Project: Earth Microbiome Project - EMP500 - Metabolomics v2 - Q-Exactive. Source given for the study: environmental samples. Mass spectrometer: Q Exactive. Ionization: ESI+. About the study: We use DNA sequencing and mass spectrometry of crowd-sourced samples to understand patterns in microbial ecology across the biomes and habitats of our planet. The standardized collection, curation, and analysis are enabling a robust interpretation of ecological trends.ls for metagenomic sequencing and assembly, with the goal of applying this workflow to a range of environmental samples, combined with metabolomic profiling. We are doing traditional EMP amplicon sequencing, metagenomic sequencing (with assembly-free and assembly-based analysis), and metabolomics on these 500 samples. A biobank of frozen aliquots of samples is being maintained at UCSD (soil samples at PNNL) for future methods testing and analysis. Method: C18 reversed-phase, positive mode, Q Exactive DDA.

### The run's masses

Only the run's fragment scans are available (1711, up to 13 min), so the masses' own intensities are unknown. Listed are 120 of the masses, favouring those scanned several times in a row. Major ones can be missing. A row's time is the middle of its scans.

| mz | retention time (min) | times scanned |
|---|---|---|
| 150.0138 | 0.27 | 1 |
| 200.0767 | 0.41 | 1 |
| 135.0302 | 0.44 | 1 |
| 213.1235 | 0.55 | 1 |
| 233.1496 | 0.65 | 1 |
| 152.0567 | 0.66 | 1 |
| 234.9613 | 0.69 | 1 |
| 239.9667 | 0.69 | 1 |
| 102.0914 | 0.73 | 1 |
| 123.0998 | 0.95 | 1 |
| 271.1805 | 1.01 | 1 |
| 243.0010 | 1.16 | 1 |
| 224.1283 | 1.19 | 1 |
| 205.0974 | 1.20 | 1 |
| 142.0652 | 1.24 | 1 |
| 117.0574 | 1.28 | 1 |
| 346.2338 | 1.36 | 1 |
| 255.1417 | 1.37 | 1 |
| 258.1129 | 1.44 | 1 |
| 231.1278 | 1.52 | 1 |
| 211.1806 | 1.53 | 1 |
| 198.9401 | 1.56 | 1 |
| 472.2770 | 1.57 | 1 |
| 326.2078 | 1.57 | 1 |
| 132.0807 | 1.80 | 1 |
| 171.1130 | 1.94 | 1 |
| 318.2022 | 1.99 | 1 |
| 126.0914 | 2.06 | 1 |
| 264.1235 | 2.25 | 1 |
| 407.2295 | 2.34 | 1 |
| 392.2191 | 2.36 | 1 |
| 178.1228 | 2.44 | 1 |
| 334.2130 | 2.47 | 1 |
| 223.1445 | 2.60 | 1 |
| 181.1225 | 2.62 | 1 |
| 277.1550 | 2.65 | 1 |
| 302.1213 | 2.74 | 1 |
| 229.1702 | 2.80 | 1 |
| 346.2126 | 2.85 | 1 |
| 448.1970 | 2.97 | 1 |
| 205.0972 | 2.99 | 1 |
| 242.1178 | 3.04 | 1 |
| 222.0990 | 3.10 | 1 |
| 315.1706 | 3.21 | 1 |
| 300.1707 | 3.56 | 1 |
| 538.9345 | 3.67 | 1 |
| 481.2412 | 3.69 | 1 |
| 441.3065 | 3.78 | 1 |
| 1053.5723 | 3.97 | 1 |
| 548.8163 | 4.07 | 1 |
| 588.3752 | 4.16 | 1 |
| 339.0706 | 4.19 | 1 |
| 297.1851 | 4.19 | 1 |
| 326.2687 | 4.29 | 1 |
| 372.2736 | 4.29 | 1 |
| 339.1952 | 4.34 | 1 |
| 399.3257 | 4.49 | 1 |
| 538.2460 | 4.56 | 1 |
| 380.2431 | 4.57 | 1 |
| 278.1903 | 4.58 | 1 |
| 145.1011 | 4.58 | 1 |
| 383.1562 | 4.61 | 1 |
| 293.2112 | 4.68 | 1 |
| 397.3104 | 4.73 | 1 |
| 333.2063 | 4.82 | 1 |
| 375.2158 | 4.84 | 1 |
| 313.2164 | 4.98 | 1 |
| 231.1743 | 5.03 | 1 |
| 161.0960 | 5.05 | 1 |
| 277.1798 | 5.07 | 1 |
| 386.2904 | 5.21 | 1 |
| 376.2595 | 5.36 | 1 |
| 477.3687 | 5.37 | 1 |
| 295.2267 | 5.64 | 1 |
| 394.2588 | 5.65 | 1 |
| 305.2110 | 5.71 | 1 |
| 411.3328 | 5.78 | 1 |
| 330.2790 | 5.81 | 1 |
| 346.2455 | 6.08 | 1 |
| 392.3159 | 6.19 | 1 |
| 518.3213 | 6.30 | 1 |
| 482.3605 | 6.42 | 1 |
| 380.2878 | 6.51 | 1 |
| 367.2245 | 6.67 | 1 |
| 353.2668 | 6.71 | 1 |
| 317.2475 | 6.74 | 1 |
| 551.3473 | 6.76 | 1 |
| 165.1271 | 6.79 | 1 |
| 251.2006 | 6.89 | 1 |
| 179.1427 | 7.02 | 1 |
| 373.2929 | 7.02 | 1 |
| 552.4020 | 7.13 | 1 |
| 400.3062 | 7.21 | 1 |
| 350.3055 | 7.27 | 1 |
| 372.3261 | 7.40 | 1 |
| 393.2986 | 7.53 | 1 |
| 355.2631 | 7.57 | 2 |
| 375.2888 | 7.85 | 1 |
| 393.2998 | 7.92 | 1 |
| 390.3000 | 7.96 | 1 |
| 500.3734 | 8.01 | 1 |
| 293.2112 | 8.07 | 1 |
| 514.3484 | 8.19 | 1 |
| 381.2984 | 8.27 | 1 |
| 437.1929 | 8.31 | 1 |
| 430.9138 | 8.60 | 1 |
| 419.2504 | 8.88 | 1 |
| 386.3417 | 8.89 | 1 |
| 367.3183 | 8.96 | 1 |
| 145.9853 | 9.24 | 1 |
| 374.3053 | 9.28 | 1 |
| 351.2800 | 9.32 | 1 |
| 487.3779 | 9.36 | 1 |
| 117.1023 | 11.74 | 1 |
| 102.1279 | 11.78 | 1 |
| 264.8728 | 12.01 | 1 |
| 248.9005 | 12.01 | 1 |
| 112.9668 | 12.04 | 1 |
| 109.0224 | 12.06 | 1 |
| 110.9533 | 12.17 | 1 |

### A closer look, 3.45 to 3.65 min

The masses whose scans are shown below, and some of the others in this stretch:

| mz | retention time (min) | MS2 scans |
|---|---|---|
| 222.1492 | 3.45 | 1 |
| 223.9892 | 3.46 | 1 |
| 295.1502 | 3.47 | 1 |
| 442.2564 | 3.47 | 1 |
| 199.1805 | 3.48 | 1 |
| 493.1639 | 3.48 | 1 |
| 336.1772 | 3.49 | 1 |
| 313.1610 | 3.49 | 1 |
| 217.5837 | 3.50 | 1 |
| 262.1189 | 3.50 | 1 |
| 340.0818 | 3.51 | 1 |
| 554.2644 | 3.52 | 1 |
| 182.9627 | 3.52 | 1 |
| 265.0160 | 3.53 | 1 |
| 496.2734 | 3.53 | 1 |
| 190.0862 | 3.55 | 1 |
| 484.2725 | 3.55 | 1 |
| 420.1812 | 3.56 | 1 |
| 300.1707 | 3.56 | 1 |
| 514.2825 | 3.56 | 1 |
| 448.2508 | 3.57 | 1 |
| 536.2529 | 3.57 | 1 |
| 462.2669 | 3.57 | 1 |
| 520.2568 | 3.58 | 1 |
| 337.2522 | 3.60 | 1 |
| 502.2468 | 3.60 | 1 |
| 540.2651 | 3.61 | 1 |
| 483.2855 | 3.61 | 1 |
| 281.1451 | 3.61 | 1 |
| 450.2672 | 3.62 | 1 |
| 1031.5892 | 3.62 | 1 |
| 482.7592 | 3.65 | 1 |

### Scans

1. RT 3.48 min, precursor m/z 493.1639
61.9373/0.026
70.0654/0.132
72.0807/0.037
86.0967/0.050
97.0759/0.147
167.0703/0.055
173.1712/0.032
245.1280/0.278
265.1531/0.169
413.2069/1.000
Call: Losses from the precursor: SO3 to 413.2069. By mass alone: 167.0703 C9H11O3+, 97.0759 C5H9N2+, 70.0654 C4H8N+. Ranked ion formulas (unconfirmed): C23H29N2O8S+, score 0.46.

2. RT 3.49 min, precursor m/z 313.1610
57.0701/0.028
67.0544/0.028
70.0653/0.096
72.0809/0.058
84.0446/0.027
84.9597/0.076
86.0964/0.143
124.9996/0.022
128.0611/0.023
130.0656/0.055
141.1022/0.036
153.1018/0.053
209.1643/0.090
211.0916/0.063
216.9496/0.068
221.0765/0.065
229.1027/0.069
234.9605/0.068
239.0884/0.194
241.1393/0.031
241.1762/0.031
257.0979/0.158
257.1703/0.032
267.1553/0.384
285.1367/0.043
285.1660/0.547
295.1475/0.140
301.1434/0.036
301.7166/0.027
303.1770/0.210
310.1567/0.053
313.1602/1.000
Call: Losses from the precursor: CO to 285.1660, CH2O2 to 267.1553, C4H8 to 257.0979. By mass alone: 86.0964 C5H12N+, 72.0809 C4H10N+, 70.0653 C4H8N+, 67.0544 C5H7+, 57.0701 C4H9+.

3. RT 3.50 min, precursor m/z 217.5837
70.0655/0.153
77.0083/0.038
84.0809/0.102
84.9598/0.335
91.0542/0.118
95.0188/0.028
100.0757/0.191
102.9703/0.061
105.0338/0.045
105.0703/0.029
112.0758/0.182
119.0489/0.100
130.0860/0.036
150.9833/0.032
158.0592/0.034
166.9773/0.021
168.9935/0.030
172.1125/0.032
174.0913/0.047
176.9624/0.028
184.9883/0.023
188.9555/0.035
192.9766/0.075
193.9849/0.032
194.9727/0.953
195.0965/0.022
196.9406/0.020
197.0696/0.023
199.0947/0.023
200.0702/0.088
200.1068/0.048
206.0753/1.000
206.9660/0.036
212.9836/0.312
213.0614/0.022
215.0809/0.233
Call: No annotation.

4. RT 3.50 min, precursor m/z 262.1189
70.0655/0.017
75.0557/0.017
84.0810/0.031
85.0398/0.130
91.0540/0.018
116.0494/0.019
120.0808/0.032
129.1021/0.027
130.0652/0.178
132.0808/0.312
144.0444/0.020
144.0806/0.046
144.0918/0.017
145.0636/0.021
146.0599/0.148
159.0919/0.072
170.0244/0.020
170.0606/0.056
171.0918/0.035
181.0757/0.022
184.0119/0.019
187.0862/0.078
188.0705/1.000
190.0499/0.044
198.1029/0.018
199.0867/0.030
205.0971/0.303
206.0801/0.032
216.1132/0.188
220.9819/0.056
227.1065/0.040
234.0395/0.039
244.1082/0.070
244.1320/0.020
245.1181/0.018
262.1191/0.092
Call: Tentatively Glycyl-tryptophan, NCC(=O)NC(Cc1c[nH]c2ccccc12)C(=O)O or a related isomer (C13H15N3O3, [M+H]+). Class: Carboxylic acids and derivatives.
Peaks:
- 262.1191 C13H16N3O3+ (precursor)
- 244.1082 C13H14N3O2+ (loss of H2O)
- 216.1132 C12H14N3O+ (loss of CH2O2)
- 205.0971 C11H13N2O2+ (loss of C2H3NO)
- 190.0499 C10H8NO3+ (loss of C3H8N2)
- 188.0705 C11H10NO2+ (loss of C2H6N2O)
- 187.0862 C11H11N2O+ (loss of C2H5NO2)
- 170.0606 C11H8NO+ (loss of C2H8N2O2)
- 159.0919 C10H11N2+ (loss of C3H5NO3)
- 146.0599 C9H8NO+ (loss of C4H8N2O2)
- 144.0806 C10H10N+ (loss of C3H6N2O3)
- 132.0808 C9H10N+ (loss of C4H6N2O3)
- 130.0652 C9H8N+ (loss of C4H8N2O3)
- 85.0398 C3H5N2O+ (loss of C10H11NO2)

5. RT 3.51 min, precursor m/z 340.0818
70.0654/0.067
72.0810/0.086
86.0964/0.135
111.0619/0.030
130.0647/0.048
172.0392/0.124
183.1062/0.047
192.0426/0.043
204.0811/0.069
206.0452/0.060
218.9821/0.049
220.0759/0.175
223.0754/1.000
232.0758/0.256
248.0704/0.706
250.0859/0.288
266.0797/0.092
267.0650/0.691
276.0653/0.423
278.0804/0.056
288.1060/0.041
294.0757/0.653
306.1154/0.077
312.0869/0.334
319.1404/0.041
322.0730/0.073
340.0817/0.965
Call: Ion C18H14NO6+, likely [M+H]+ of C18H13NO6; structure open.
Peaks:
- 340.0817 C18H14NO6+ (precursor)
- 312.0869 C17H14NO5+ (loss of CO)
- 294.0757 C17H12NO4+ (loss of CH2O2)
- 278.0804 C17H12NO3+ (loss of CH2O3)
- 276.0653 C17H10NO3+ (loss of CH2O2 + H2O)
- 267.0650 C16H11O4+ (loss of C2H3NO2)
- 250.0859 C16H12NO2+ (loss of C2H2O4)
- 248.0704 C16H10NO2+ (loss of C2H4O4)
- 232.0758 C16H10NO+ (loss of C2H4O5)
- 223.0754 C15H11O2+ (loss of C3H3NO4)
- 220.0759 C15H10NO+ (loss of C3H4O5)
- 206.0452 C10H8NO4+ (loss of C8H6O2)
- 204.0811 C15H10N+ (loss of C3H4O6)
- 172.0392 C10H6NO2+ (loss of C8H8O4)
- 130.0647 C9H8N+

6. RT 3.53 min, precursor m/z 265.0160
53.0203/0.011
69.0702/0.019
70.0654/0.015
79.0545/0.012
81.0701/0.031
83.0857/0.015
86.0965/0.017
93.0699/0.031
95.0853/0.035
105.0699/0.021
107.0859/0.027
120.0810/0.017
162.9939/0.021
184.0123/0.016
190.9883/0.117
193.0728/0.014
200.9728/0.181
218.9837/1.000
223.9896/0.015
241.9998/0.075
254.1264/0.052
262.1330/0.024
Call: Likely metal adduct ion.

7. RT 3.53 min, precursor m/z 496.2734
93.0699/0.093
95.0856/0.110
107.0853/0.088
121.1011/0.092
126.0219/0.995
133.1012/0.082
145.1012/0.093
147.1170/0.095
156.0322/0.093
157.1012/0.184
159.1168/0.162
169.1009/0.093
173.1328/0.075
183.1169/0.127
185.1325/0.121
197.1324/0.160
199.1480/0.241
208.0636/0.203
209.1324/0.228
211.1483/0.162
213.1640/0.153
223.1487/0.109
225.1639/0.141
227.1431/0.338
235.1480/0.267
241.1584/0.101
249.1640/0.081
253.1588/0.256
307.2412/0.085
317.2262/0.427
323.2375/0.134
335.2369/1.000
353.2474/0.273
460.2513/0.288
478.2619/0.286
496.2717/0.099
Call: Ion formula C26H42NO6S+; adduct and structure open. Class: Steroids and steroid derivatives.
Peaks:
- 496.2717 C26H42NO6S+ (precursor)
- 478.2619 C26H40NO5S+ (loss of H2O)
- 460.2513 C26H38NO4S+ (loss of 2 H2O)
- 353.2474 C24H33O2+
- 335.2369 C24H31O+
- 323.2375 C23H31O+
- 317.2262 C24H29+
- 307.2412 C23H31+
- 253.1588 C18H21O+
- 249.1640 C19H21+
- 241.1584 C17H21O+
- 235.1480 C18H19+
- 227.1431 C16H19O+
- 225.1639 C17H21+
- 223.1487 C17H19+
- 213.1640 C16H21+
- 211.1483 C16H19+
- 209.1324 C16H17+
- 208.0636 C7H14NO4S+
- 199.1480 C15H19+
- 197.1324 C15H17+
- 185.1325 C14H17+
- 183.1169 C14H15+
- 173.1328 C13H17+
- 169.1009 C13H13+
- 159.1168 C12H15+
- 157.1012 C12H13+
- 156.0322 C3H10NO4S+
- 147.1170 C11H15+
- 145.1012 C11H13+
- 133.1012 C10H13+
- 126.0219 C2H8NO3S+
- 121.1011 C9H13+
- 107.0853 C8H11+
- 95.0856 C7H11+
- 93.0699 C7H9+

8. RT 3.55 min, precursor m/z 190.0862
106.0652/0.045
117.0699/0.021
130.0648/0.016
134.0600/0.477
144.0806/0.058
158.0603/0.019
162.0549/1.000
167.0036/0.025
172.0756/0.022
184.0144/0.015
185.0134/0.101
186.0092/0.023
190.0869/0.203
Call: Ion formula C11H12NO2+; adduct and structure open.
Ranked candidates for C11H11NO2 [M+H]+:
- ethyl phenylcyanoacetate, CCOC(=O)C(C#N)c1ccccc1 (0.14)
- none of these (0.86)
Peaks:
- 190.0869 C11H12NO2+ (precursor)
- 162.0549 C9H8NO2+ (loss of C2H4)
- 144.0806 C10H10N+ (loss of CH2O2)
- 134.0600 C8H8NO+ (loss of C3H4O)
- 106.0652 C7H8N+ (loss of C4H4O2)

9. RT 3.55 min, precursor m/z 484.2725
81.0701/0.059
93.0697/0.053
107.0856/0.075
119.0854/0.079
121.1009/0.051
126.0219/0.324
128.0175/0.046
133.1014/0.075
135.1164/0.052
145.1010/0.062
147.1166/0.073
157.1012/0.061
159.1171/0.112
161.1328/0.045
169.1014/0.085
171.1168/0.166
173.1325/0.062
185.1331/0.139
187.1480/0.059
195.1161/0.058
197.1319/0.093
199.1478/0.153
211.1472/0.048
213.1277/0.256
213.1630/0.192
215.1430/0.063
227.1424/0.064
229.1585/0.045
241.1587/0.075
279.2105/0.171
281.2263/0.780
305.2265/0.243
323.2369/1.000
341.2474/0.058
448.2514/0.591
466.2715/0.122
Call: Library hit: CC(CC(=O)NCCS(=O)(=O)O)C1CCC2C3C(O)CC4CC(O)CCC4(C)C3CC(O)C12C; C25H43NO7S; [M+H-H2O]+.
Peaks:
- 448.2514 C25H38NO4S+ (loss of 2 H2O)
- 323.2369 C23H31O+
- 305.2265 C23H29+
- 281.2263 C21H29+
- 241.1587 C17H21O+
- 229.1585 C16H21O+
- 227.1424 C16H19O+
- 215.1430 C15H19O+
- 213.1630 C16H21+
- 213.1277 C15H17O+
- 211.1472 C16H19+
- 199.1478 C15H19+
- 197.1319 C15H17+
- 195.1161 C15H15+
- 187.1480 C14H19+
- 185.1331 C14H17+
- 173.1325 C13H17+
- 171.1168 C13H15+
- 169.1014 C13H13+
- 161.1328 C12H17+
- 159.1171 C12H15+
- 157.1012 C12H13+
- 147.1166 C11H15+
- 145.1010 C11H13+
- 133.1014 C10H13+
- 126.0219 C2H8NO3S+
- 119.0854 C9H11+
- 107.0856 C8H11+

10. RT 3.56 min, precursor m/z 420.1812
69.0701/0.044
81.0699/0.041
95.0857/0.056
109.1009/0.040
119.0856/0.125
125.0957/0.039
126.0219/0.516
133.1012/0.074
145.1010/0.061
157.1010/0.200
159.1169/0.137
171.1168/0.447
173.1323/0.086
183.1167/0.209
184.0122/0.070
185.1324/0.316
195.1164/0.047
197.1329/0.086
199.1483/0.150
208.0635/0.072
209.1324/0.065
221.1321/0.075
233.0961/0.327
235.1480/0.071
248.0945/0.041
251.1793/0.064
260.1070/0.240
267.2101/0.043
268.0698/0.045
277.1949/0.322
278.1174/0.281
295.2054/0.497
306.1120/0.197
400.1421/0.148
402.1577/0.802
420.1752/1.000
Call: By mass alone: 173.1323 C13H17+, 171.1168 C13H15+, 159.1169 C12H15+, 157.1010 C12H13+, 145.1010 C11H13+, 133.1012 C10H13+, 119.0856 C9H11+, 109.1009 C8H13+, 95.0857 C7H11+, 81.0699 C6H9+, 69.0701 C5H9+.

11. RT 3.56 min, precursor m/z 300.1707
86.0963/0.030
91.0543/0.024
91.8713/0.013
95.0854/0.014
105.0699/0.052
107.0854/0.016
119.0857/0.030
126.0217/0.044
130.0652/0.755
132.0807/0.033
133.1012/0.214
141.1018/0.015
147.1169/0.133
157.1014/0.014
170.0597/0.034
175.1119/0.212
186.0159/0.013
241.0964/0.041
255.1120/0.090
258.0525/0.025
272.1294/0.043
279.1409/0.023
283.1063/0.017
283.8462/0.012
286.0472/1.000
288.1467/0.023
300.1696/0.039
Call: By mass alone: 147.1169 C11H15+, 133.1012 C10H13+, 130.0652 C9H8N+, 105.0699 C8H9+.

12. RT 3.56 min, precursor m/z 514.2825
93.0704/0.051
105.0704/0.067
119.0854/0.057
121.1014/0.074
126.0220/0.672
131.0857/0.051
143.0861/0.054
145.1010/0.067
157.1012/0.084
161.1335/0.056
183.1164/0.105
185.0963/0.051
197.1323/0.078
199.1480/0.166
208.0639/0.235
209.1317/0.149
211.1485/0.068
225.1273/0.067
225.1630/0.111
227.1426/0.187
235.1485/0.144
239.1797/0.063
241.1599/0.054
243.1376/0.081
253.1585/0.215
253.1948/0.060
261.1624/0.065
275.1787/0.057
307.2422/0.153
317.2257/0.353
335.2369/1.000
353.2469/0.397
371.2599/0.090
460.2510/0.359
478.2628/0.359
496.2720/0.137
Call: Tentatively 7-oxo-taurodeoxycholate, CC(CCC(=O)NCCS(=O)(=O)O)C1CCC2C3C(=O)CC4CC(O)CCC4(C)C3CC(O)C12C (C26H43NO7S, [M+H]+). Class: Steroids and steroid derivatives.
Ranked candidates for C26H43NO7S [M+H]+:
- 7-oxo-taurodeoxycholate, CC(CCC(=O)NCCS(=O)(=O)O)C1CCC2C3C(=O)CC4CC(O)CCC4(C)C3CC(O)C12C (0.53)
- none of these (0.47)
Peaks:
- 496.2720 C26H42NO6S+ (loss of H2O)
- 478.2628 C26H40NO5S+ (loss of 2 H2O)
- 460.2510 C26H38NO4S+ (loss of 3 H2O)
- 353.2469 C24H33O2+
- 335.2369 C24H31O+
- 317.2257 C24H29+
- 307.2422 C23H31+
- 275.1787 C21H23+
- 253.1948 C19H25+
- 253.1585 C18H21O+
- 243.1376 C16H19O2+
- 239.1797 C18H23+
- 235.1485 C18H19+
- 227.1426 C16H19O+
- 225.1630 C17H21+
- 225.1273 C16H17O+
- 211.1485 C16H19+
- 209.1317 C16H17+
- 208.0639 C7H14NO4S+
- 199.1480 C15H19+
- 197.1323 C15H17+
- 185.0963 C13H13O+
- 183.1164 C14H15+
- 157.1012 C12H13+
- 145.1010 C11H13+
- 143.0861 C11H11+
- 131.0857 C10H11+
- 126.0220 C2H8NO3S+
- 121.1014 C9H13+
- 119.0854 C9H11+
- 105.0704 C8H9+
- 93.0704 C7H9+

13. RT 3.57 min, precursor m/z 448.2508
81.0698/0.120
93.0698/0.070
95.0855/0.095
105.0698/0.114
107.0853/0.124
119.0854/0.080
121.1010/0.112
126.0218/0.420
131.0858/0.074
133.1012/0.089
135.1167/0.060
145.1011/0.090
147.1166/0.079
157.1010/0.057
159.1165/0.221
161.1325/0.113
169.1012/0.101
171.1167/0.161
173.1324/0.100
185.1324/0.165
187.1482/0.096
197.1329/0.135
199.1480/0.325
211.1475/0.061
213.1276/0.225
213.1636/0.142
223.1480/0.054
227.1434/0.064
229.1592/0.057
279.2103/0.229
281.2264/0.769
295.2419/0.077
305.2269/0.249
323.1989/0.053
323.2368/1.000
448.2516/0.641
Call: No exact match. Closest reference: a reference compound, CC(CC(=O)NCCS(=O)(=O)O)C1CCC2C3C(O)CC4CC(O)CCC4(C)C3CCC12C ([M+H-2H2O]+ 450.2673), shifted by -2.0157 (-H2). Ion formula C25H38NO4S+. The link is tentative.
Peaks:
- 448.2516 C25H38NO4S+ (precursor)
- 323.2368 C23H31O+ (loss of C2H7NO3S)
- 305.2269 C23H29+
- 281.2264 C21H29+ (loss of C4H9NO4S)
- 279.2103 C21H27+ (loss of C4H11NO4S)
- 229.1592 C16H21O+
- 227.1434 C16H19O+
- 223.1480 C17H19+
- 213.1636 C16H21+
- 213.1276 C15H17O+
- 211.1475 C16H19+
- 199.1480 C15H19+
- 197.1329 C15H17+
- 187.1482 C14H19+
- 185.1324 C14H17+
- 173.1324 C13H17+
- 171.1167 C13H15+
- 161.1325 C12H17+
- 159.1165 C12H15+
- 157.1010 C12H13+
- 147.1166 C11H15+
- 145.1011 C11H13+
- 135.1167 C10H15+
- 133.1012 C10H13+
- 131.0858 C10H11+
- 126.0218 C2H8NO3S+
- 121.1010 C9H13+
- 119.0854 C9H11+
- 107.0853 C8H11+
- 105.0698 C8H9+

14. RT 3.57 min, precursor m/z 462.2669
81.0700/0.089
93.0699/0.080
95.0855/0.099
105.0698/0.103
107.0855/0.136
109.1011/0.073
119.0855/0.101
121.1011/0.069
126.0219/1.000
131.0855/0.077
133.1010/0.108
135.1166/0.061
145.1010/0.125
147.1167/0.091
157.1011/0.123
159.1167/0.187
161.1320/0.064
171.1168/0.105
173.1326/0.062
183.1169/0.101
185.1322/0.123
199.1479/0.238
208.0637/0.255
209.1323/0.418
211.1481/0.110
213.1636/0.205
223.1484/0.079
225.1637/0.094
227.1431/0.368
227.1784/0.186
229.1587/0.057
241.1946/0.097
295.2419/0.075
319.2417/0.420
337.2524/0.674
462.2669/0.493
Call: Best ion formula, uncertain: C26H40NO4S+.
Peaks:
- 462.2669 C26H40NO4S+ (precursor)
- 337.2524 C24H33O+ (loss of C2H7NO3S)
- 319.2417 C24H31+
- 295.2419 C22H31+ (loss of C4H9NO4S)
- 241.1946 C18H25+
- 229.1587 C16H21O+
- 227.1431 C16H19O+
- 225.1637 C17H21+
- 223.1484 C17H19+
- 213.1636 C16H21+
- 211.1481 C16H19+
- 209.1323 C16H17+
- 208.0637 C7H14NO4S+
- 199.1479 C15H19+
- 185.1322 C14H17+
- 183.1169 C14H15+
- 173.1326 C13H17+
- 171.1168 C13H15+
- 161.1320 C12H17+
- 159.1167 C12H15+
- 157.1011 C12H13+
- 147.1167 C11H15+
- 145.1010 C11H13+
- 135.1166 C10H15+
- 133.1010 C10H13+
- 131.0855 C10H11+
- 126.0219 C2H8NO3S+
- 121.1011 C9H13+
- 119.0855 C9H11+
- 109.1011 C8H13+
- 107.0855 C8H11+
- 105.0698 C8H9+
- 95.0855 C7H11+
- 93.0699 C7H9+
- 81.0700 C6H9+

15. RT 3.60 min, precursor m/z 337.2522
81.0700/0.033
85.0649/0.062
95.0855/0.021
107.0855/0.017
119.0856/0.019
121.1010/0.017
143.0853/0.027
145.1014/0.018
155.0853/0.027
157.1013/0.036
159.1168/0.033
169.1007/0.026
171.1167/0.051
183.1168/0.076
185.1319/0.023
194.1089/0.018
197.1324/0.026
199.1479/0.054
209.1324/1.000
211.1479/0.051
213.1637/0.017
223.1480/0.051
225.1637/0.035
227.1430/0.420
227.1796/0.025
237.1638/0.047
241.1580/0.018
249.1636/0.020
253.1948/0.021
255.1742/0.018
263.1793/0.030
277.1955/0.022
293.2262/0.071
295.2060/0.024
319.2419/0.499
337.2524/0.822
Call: Best ion formula, uncertain: C24H33O+.
Peaks:
- 337.2524 C24H33O+ (precursor)
- 319.2419 C24H31+ (loss of H2O)
- 293.2262 C22H29+ (loss of C2H4O)
- 237.1638 C18H21+ (loss of C6H12O)
- 227.1430 C16H19O+ (loss of C8H14)
- 223.1480 C17H19+ (loss of C7H14O)
- 211.1479 C16H19+ (loss of C8H14O)
- 209.1324 C16H17+ (loss of C8H16O)
- 199.1479 C15H19+ (loss of C9H14O)
- 183.1168 C14H15+ (loss of C10H18O)
- 171.1167 C13H15+ (loss of C11H18O)
- 85.0649 C5H9O+

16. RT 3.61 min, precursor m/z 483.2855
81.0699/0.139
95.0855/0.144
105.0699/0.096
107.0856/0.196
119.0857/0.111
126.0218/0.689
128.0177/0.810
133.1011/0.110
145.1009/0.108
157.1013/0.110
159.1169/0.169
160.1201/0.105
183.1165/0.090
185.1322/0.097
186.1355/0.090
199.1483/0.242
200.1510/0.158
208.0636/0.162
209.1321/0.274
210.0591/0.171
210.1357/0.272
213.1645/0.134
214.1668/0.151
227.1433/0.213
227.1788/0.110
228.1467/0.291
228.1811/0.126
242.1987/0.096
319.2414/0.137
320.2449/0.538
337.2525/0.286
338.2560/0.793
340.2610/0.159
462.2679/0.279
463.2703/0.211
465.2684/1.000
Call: By mass alone: 159.1169 C12H15+, 157.1013 C12H13+, 145.1009 C11H13+, 133.1011 C10H13+, 119.0857 C9H11+, 107.0856 C8H11+, 105.0699 C8H9+, 95.0855 C7H11+, 81.0699 C6H9+.

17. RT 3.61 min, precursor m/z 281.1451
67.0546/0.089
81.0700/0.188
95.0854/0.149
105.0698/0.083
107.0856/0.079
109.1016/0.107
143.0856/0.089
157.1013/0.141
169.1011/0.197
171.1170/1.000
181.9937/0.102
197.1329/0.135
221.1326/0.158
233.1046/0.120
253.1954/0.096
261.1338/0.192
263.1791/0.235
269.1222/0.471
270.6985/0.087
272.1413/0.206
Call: By mass alone: 95.0854 C7H11+, 81.0700 C6H9+, 67.0546 C5H7+.

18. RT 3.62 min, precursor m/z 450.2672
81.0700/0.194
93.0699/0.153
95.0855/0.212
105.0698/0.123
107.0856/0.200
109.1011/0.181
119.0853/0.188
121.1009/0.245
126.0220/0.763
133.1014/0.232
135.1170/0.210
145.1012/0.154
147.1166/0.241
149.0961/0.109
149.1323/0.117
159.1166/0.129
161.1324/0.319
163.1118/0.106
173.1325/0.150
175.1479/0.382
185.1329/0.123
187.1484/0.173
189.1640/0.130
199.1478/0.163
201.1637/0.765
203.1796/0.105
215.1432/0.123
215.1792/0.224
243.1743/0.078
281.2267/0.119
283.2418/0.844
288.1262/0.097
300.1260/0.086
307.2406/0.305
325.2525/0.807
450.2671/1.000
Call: Level 2: C25H43NO6S | [M+H-2H2O]+ | CC(CC(=O)NCCS(=O)(=O)O)C1CCC2C3C(O)CC4CC(O)CCC4(C)C3CCC12C.
Peaks:
- 450.2671 C25H40NO4S+ (precursor)
- 325.2525 C23H33O+ (loss of C2H7NO3S)
- 300.1260 C14H22NO4S+ (loss of C11H18)
- 288.1262 C13H22NO4S+ (loss of C12H18)
- 283.2418 C21H31+ (loss of C4H9NO4S)
- 281.2267 C21H29+ (loss of C4H11NO4S)
- 243.1743 C17H23O+
- 215.1792 C16H23+
- 215.1432 C15H19O+
- 201.1637 C15H21+
- 199.1478 C15H19+
- 189.1640 C14H21+
- 187.1484 C14H19+
- 185.1329 C14H17+
- 175.1479 C13H19+
- 173.1325 C13H17+
- 163.1118 C11H15O+
- 161.1324 C12H17+
- 159.1166 C12H15+
- 149.1323 C11H17+
- 149.0961 C10H13O+
- 147.1166 C11H15+
- 145.1012 C11H13+
- 135.1170 C10H15+
- 133.1014 C10H13+
- 126.0220 C2H8NO3S+
- 121.1009 C9H13+
- 119.0853 C9H11+
- 109.1011 C8H13+
- 107.0856 C8H11+
- 105.0698 C8H9+

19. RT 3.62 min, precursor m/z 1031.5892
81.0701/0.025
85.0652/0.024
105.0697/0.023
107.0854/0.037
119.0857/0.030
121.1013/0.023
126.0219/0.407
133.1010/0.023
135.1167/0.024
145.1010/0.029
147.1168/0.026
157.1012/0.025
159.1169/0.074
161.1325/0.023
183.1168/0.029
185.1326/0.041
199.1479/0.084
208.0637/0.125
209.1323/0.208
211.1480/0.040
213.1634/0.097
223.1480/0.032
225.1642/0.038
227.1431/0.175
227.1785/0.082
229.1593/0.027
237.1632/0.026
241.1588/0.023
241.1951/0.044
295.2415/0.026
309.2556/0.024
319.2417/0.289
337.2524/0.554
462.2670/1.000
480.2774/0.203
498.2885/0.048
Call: Ion formula C52H91N2O14S2+; adduct and structure open. Class: Steroids and steroid derivatives.
Peaks:
- 498.2885 C26H44NO6S+
- 480.2774 C26H42NO5S+
- 462.2670 C26H40NO4S+
- 241.1951 C18H25+
- 227.1785 C17H23+
- 227.1431 C16H19O+
- 213.1634 C16H21+
- 211.1480 C16H19+
- 208.0637 C7H14NO4S+
- 199.1479 C15H19+
- 185.1326 C14H17+
- 159.1169 C12H15+
- 126.0219 C2H8NO3S+

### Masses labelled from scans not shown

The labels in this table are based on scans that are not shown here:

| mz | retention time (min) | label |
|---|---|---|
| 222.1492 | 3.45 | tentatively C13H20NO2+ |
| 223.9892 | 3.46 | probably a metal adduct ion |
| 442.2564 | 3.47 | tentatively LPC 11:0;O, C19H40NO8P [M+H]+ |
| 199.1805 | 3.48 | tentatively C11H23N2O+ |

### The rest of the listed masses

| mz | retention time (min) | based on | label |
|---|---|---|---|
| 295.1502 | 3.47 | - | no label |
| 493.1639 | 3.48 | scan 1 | no label |
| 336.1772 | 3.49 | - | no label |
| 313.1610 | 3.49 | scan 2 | no label |
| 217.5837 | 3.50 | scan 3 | no label |
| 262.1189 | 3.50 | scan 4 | tentatively Glycyl-tryptophan or an isomer, C13H15N3O3 [M+H]+ |
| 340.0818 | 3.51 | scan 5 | probably C18H13NO6 [M+H]+ |
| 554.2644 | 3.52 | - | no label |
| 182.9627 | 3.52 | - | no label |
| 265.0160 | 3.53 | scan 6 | probably a metal adduct ion |
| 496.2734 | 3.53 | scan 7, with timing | probably [M+H-H2O]+ of the molecule that gives 514.2825 (tentatively 7-oxo-taurodeoxycholate) |
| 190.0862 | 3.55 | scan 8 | C11H12NO2+ |
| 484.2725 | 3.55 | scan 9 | putatively CC(CC(=O)NCCS(=O)(=O)O)C1CCC2C3C(O)CC4CC(O)CCC4(C)C3CC(O)C12C, C25H43NO7S [M+H-H2O]+ |
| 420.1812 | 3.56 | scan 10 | no label |
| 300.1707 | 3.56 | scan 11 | no label |
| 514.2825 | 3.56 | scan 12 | tentatively 7-oxo-taurodeoxycholate, C26H43NO7S [M+H]+ |
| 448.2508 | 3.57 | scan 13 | C25H38NO4S+ |
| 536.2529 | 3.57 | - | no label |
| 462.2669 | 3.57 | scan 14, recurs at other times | tentatively C26H40NO4S+ (perhaps background, or a peak's tail) |
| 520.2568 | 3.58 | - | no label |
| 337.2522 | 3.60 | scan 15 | tentatively C24H33O+ |
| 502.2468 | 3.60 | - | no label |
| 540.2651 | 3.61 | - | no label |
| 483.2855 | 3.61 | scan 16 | no label |
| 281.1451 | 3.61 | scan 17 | no label |
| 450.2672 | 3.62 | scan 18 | putatively CC(CC(=O)NCCS(=O)(=O)O)C1CCC2C3C(O)CC4CC(O)CCC4(C)C3CCC12C, C25H43NO6S [M+H-2H2O]+ |
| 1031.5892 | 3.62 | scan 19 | C52H91N2O14S2+ |
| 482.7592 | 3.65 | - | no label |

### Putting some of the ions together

- At 3.56 min, 2 masses probably come from one molecule, tentatively 7-oxo-taurodeoxycholate (C26H43NO7S): 514.2825 [M+H]+ and 496.2734 [M+H-H2O]+.